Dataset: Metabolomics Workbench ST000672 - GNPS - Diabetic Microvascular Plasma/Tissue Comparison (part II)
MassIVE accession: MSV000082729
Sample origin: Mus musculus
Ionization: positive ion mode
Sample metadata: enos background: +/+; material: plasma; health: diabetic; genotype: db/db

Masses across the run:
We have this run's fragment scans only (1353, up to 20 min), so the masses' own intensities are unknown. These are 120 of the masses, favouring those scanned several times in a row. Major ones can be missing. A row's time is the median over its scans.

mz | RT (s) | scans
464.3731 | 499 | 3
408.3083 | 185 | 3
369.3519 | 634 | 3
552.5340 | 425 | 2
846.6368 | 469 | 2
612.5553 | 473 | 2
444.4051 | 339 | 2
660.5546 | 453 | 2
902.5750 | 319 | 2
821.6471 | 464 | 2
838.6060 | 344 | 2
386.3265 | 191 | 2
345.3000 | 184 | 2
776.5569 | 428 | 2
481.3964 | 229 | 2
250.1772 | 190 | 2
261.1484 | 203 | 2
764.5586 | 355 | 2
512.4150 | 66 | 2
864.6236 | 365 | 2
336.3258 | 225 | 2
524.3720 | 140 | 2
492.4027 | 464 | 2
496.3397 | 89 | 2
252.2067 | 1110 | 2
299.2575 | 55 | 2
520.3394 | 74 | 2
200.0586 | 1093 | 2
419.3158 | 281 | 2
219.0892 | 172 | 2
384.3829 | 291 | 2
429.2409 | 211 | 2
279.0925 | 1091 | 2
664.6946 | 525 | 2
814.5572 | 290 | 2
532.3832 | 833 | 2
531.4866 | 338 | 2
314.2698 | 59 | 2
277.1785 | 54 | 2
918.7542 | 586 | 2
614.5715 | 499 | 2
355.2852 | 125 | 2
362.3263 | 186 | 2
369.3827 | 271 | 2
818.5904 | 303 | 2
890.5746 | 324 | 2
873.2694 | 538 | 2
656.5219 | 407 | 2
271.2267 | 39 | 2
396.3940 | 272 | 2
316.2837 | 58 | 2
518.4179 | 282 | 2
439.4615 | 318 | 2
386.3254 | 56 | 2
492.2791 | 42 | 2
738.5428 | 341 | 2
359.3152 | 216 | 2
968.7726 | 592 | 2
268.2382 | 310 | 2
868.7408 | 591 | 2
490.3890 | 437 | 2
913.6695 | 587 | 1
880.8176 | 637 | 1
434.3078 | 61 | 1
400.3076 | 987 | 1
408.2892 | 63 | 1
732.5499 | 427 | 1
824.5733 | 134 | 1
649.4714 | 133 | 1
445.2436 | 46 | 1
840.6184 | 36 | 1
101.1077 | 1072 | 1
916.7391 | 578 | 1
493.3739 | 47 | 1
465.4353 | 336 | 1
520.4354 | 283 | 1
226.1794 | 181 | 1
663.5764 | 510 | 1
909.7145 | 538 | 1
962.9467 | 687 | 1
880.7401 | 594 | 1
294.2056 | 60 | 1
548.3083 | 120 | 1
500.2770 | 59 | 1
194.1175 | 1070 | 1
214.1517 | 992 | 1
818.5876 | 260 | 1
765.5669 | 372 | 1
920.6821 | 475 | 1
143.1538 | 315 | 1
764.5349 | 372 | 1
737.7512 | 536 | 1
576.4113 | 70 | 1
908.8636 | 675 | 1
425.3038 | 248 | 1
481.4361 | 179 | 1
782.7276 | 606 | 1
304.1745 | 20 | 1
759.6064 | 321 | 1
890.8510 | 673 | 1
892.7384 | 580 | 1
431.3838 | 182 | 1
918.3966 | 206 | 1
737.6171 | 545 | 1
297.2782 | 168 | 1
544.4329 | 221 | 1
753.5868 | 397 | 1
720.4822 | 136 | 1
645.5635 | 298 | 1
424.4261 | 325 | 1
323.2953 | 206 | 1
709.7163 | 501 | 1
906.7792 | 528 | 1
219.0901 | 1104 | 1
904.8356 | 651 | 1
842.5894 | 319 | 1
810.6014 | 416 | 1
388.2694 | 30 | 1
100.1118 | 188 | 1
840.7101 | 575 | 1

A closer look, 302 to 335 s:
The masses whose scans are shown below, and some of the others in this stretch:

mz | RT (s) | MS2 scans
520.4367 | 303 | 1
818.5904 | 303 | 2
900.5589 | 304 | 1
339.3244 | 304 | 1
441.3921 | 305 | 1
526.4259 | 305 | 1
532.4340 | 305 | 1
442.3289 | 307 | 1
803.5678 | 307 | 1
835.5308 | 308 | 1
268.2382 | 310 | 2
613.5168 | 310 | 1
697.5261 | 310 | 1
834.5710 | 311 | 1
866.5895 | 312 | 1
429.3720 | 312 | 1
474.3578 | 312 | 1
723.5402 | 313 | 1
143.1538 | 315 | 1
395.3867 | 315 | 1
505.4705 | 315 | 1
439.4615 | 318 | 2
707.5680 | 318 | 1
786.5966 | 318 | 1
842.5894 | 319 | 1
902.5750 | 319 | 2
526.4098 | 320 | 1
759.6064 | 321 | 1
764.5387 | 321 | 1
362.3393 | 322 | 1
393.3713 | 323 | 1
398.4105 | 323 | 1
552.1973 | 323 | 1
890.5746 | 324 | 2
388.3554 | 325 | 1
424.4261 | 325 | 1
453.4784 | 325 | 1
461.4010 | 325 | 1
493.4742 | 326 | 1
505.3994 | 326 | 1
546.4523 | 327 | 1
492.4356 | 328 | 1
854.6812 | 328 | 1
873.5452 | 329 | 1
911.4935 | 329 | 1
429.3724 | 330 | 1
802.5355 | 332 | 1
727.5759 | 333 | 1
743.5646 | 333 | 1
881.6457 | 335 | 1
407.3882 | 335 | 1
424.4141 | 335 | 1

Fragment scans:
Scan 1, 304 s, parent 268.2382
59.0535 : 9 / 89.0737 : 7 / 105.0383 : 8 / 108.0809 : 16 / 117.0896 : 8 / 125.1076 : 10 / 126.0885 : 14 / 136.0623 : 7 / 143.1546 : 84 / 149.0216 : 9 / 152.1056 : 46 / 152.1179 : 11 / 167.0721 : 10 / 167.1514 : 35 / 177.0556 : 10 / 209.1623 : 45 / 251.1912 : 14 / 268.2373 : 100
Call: Small ions: 152.1179 C8H14N3+, 143.1546 C8H19N2+, 125.1076 C7H13N2+, 108.0809 C7H10N+.

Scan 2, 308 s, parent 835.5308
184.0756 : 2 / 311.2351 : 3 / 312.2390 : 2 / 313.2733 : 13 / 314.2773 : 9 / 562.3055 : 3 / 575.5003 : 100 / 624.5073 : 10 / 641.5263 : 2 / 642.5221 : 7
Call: C43H80O13P+; most likely C43H79O13P as [M+H]+. No structure assigned. Estimated probability 1.00. Class: Glycerophospholipids.
Peaks: 313.2733 = C19H37O3+

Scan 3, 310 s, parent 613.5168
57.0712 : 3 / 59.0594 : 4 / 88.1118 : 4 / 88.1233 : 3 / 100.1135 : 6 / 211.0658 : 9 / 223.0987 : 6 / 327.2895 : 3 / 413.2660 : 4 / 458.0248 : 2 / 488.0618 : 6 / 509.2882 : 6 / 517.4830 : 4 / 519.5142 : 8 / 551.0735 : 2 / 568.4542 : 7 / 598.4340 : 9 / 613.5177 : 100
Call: Small ions: 88.1118 C5H14N+, 59.0594 C2H7N2+.

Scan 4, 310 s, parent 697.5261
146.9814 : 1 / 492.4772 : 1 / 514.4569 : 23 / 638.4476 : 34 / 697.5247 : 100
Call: The ion is C37H75N2NaO6P+.

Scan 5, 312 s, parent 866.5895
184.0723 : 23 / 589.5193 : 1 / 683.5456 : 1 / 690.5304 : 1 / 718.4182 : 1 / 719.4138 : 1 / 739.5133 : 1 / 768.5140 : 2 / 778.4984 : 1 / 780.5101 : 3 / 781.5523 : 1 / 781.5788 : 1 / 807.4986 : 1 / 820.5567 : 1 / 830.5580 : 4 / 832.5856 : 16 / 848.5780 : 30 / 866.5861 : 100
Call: Likely the lipid PC 40:6;O2 (C48H84NO10P, [M+H]+). Estimated probability 0.72.
Peaks: 768.5140 = C42H75NO9P+ (C6H10O lost) | 778.4984 = C43H73NO9P+ (C5H12O lost) | 848.5780 = C48H83NO9P+ (H2O lost) | 866.5861 = precursor

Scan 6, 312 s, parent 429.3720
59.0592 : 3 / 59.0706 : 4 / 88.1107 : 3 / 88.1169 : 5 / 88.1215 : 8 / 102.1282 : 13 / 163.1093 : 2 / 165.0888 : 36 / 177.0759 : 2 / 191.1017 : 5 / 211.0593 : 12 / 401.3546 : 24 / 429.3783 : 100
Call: The ion is C29H49O2+. This scan alone may not settle the call.

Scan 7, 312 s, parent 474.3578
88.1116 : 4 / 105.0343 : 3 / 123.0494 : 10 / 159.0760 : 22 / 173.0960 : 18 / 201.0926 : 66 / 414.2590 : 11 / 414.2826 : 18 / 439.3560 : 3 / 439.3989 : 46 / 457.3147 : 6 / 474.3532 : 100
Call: Small ions: 159.0760 C6H11N2O3+, 88.1116 C5H14N+.

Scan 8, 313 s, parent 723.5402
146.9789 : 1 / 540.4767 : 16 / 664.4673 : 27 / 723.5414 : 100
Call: A weak lead: SM 34:2;O2, C39H77N2O6P, [M+Na]+. Estimated probability 0.55.
Peaks: 664.4673 = C36H68NNaO6P+ (C3H9N lost) | 723.5414 = precursor

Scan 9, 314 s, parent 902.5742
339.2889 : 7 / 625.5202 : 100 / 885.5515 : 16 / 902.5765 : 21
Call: C47H85NO13P+; most likely C47H81O13P as [M+NH4]+. No structure assigned. Estimated probability 1.00. Class: Glycerophospholipids.
Peaks: 339.2889 = C21H39O3+ | 885.5515 = C47H82O13P+ (NH3 lost) | 902.5765 = precursor

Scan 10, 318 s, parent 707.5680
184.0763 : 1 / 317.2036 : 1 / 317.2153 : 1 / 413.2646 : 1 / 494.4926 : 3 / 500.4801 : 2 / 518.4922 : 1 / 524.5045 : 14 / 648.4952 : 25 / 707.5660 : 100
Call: Precursor loses C3H9N to 648.4952. Formula candidates: C38H80N2O7P+ 0.09.

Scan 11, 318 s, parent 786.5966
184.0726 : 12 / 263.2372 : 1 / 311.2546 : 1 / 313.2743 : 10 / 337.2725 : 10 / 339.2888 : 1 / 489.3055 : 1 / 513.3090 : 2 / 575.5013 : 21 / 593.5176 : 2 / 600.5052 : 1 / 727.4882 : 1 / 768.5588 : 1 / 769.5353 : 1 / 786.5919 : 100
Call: Fragments are those of a phosphatidylcholine. Mass fits PC 36:2, C44H84NO8P, as [M+H]+.
Peaks: 184.0726 = C5H15NO4P+ | 263.2372 = C18H31O+ | 313.2743 = C19H37O3+ | 337.2725 = C21H37O3+ | 339.2888 = C21H39O3+ | 575.5013 = C37H67O4+ | 593.5176 = C37H69O5+

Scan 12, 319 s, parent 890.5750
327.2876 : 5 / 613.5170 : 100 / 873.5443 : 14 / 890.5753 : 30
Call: C46H85NO13P+; most likely C46H81O13P as [M+NH4]+. No structure assigned. Estimated probability 0.99.
Peaks: 613.5170 = C40H69O4+ | 873.5443 = C46H82O13P+ (NH3 lost) | 890.5753 = precursor

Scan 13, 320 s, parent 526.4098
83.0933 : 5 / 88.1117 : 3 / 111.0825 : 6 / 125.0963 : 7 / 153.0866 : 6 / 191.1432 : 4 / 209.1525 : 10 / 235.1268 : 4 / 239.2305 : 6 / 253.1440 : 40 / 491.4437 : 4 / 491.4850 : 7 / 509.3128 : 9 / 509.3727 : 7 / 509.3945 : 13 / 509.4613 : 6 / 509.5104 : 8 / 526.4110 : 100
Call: Ion formula probably C30H56NO6+.

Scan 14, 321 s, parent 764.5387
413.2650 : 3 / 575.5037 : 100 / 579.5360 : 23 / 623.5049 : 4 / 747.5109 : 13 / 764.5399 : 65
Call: C40H79NO10P+; most likely C40H75O10P as [M+NH4]+. No structure assigned. Estimated probability 0.91.
Peaks: 575.5037 = C37H67O4+ | 579.5360 = C37H71O4+ | 764.5399 = precursor

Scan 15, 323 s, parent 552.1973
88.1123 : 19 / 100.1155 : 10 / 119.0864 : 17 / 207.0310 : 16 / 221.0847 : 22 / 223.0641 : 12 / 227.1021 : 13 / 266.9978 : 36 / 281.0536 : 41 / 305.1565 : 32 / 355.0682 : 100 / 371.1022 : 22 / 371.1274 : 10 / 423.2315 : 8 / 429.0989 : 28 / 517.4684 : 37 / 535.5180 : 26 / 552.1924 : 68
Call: Small ions: 119.0864 C9H11+, 88.1123 C5H14N+.

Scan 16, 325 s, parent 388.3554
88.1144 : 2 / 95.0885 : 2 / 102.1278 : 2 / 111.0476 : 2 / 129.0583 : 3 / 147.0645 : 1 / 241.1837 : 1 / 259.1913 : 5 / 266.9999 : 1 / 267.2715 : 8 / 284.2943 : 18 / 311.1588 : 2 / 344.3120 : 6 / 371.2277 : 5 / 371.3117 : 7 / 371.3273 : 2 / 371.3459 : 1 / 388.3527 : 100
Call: Small ions: 102.1278 C6H16N+.

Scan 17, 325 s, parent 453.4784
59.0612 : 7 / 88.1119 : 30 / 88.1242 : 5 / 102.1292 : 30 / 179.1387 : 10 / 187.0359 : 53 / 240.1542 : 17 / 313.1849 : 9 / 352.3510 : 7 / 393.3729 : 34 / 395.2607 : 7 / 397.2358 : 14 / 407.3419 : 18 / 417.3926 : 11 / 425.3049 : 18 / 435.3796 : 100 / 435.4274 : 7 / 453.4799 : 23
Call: Small ions: 88.1119 C5H14N+, 59.0612 C2H7N2+.

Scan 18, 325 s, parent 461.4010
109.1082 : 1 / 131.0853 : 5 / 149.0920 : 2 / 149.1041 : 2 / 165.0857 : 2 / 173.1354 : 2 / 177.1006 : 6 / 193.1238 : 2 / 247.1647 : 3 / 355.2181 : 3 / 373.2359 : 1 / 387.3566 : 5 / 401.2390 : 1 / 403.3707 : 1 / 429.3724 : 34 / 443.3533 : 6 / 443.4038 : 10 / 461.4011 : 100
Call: Ion formula probably C30H53O3+. This scan alone may not settle the call. Estimated probability 0.72.
Peaks: 131.0853 = C10H11+ | 193.1238 = C12H17O2+ | 429.3724 = C29H49O2+ (CH4O lost) | 461.4011 = precursor
Chance of each structure for C30H52O3 [M+H]+: 10% COC1(OC)CCC2(C)C(C1)C(=O)CC1C2CCC2(C)C(C(C)CCC(C)C(C)C)CCC12 | 8% COC1Cc2c(C)c(O)c(C)c(C)c2OC1(C)CCCC(C)CCCC(C)CCCC(C)C | 5% COCc1c(C)c(C)c(O)c2c1OC(C)(CCCC(C)CCCC(C)CCCC(C)C)CC2 | 77% not listed

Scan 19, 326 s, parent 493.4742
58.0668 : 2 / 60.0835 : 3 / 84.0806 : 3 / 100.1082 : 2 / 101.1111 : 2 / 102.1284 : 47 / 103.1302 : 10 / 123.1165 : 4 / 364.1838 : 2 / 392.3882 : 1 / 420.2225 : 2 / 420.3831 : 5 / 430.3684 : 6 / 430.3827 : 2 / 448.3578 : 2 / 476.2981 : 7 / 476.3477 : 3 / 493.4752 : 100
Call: Small ions: 123.1165 C9H15+, 102.1284 C6H16N+, 84.0806 C5H10N+. Formula candidates: C31H61N2O2+ 0.27.

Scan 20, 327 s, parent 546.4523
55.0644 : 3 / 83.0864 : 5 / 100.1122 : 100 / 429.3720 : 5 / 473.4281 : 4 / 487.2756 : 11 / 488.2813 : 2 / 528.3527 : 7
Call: Formula candidates: C34H60NO4+ 0.51. If C34H60NO4+: peaks explained: 429.3720 C29H49O2+, 100.1122 C6H14N+, 83.0864 C6H11+.

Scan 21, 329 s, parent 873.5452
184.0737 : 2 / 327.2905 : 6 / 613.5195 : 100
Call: Appears at about the same time as scan 12, and the two masses fit one molecule, C46H81O13P, as [M+NH4]+ there and [M+H]+ here. [M+H]+ of PI 37:4, C46H81O13P. Estimated probability 0.99.
Peaks: 327.2905 = C20H39O3+ | 613.5195 = C40H69O4+

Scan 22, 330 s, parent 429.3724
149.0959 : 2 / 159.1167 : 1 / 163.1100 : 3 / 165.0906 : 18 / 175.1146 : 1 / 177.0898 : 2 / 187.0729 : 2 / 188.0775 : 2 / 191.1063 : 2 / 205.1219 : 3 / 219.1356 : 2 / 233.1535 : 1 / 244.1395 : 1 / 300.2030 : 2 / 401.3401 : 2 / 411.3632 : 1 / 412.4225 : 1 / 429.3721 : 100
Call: The ion is C29H49O2+. Estimated probability 0.98.
Peaks: 149.0959 = C10H13O+ | 159.1167 = C12H15+ | 165.0906 = C10H13O2+ | 191.1063 = C12H15O2+ | 205.1219 = C13H17O2+ | 233.1535 = C15H21O2+ | 401.3401 = C27H45O2+ (C2H4 lost) | 411.3632 = C29H47O+ (H2O lost) | 429.3721 = precursor
Chance of each structure for C29H48O2 [M+H]+: 26% Cc1c(C)c2c(c(C)c1O)CCC(C)(C=CCC(C)CCCC(C)CCCC(C)C)O2 | 74% not listed

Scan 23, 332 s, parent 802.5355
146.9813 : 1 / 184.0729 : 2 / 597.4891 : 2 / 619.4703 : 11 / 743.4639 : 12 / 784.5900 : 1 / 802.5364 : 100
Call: Likely the lipid PC 36:5 (C44H78NO8P, [M+Na]+). Estimated probability 0.86.
Peaks: 146.9813 = C2H5NaO4P+ | 743.4639 = C41H69NaO8P+ (C3H9N lost) | 802.5364 = precursor

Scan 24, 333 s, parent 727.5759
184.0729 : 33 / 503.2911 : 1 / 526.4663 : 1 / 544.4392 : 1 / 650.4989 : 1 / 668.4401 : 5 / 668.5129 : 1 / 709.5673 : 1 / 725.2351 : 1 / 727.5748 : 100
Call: Lipid: SM 36:3;O2 (C41H79N2O6P, [M+H]+).
Peaks: 184.0729 = C5H15NO4P+ | 727.5748 = precursor

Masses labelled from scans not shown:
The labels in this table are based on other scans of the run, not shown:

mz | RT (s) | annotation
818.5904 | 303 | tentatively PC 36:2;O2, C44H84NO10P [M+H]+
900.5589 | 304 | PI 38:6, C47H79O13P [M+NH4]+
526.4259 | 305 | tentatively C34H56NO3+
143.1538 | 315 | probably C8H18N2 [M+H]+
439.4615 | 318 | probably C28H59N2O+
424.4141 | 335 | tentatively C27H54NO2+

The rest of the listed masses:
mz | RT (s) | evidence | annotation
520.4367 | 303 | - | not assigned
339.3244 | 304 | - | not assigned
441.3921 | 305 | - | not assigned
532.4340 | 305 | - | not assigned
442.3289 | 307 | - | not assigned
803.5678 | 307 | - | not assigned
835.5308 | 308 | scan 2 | probably C43H79O13P [M+H]+
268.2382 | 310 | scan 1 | not assigned
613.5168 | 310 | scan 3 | not assigned
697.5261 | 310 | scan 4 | probably C37H75N2NaO6P+
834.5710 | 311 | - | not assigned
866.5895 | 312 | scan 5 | likely PC 40:6;O2, C48H84NO10P [M+H]+
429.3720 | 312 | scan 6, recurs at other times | probably C29H49O2+ (perhaps background, or a peak's tail)
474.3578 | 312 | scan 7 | not assigned
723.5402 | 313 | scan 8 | tentatively SM 34:2;O2, C39H77N2O6P [M+Na]+
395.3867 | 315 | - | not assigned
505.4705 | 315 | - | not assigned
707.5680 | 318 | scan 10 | not assigned
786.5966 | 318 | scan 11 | PC 36:2, C44H84NO8P [M+H]+
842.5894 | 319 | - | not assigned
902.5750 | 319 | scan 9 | probably C47H81O13P [M+NH4]+
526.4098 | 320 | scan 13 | tentatively C30H56NO6+
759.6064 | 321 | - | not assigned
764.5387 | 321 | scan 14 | probably C40H75O10P [M+NH4]+
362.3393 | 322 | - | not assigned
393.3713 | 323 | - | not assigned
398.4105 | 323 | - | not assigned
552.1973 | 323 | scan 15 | not assigned
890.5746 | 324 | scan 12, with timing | probably [M+NH4]+ of the molecule that gives 873.5452 (PI 37:4)
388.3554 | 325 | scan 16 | not assigned
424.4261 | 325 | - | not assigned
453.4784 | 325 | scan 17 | not assigned
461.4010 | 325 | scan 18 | tentatively C30H53O3+
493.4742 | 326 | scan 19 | not assigned
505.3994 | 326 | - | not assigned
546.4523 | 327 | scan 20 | not assigned
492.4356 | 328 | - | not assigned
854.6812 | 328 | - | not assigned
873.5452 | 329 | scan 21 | PI 37:4, C46H81O13P [M+H]+
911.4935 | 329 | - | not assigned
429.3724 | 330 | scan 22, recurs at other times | C29H49O2+ (perhaps background, or a peak's tail)
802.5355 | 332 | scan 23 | likely PC 36:5, C44H78NO8P [M+Na]+
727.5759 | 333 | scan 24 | SM 36:3;O2, C41H79N2O6P [M+H]+
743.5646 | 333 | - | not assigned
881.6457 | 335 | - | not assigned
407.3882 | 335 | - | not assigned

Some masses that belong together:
- At 329 s, 2 masses probably come from one molecule, PI 37:4 (C46H81O13P): 873.5452 [M+H]+ and 890.5746 [M+NH4]+.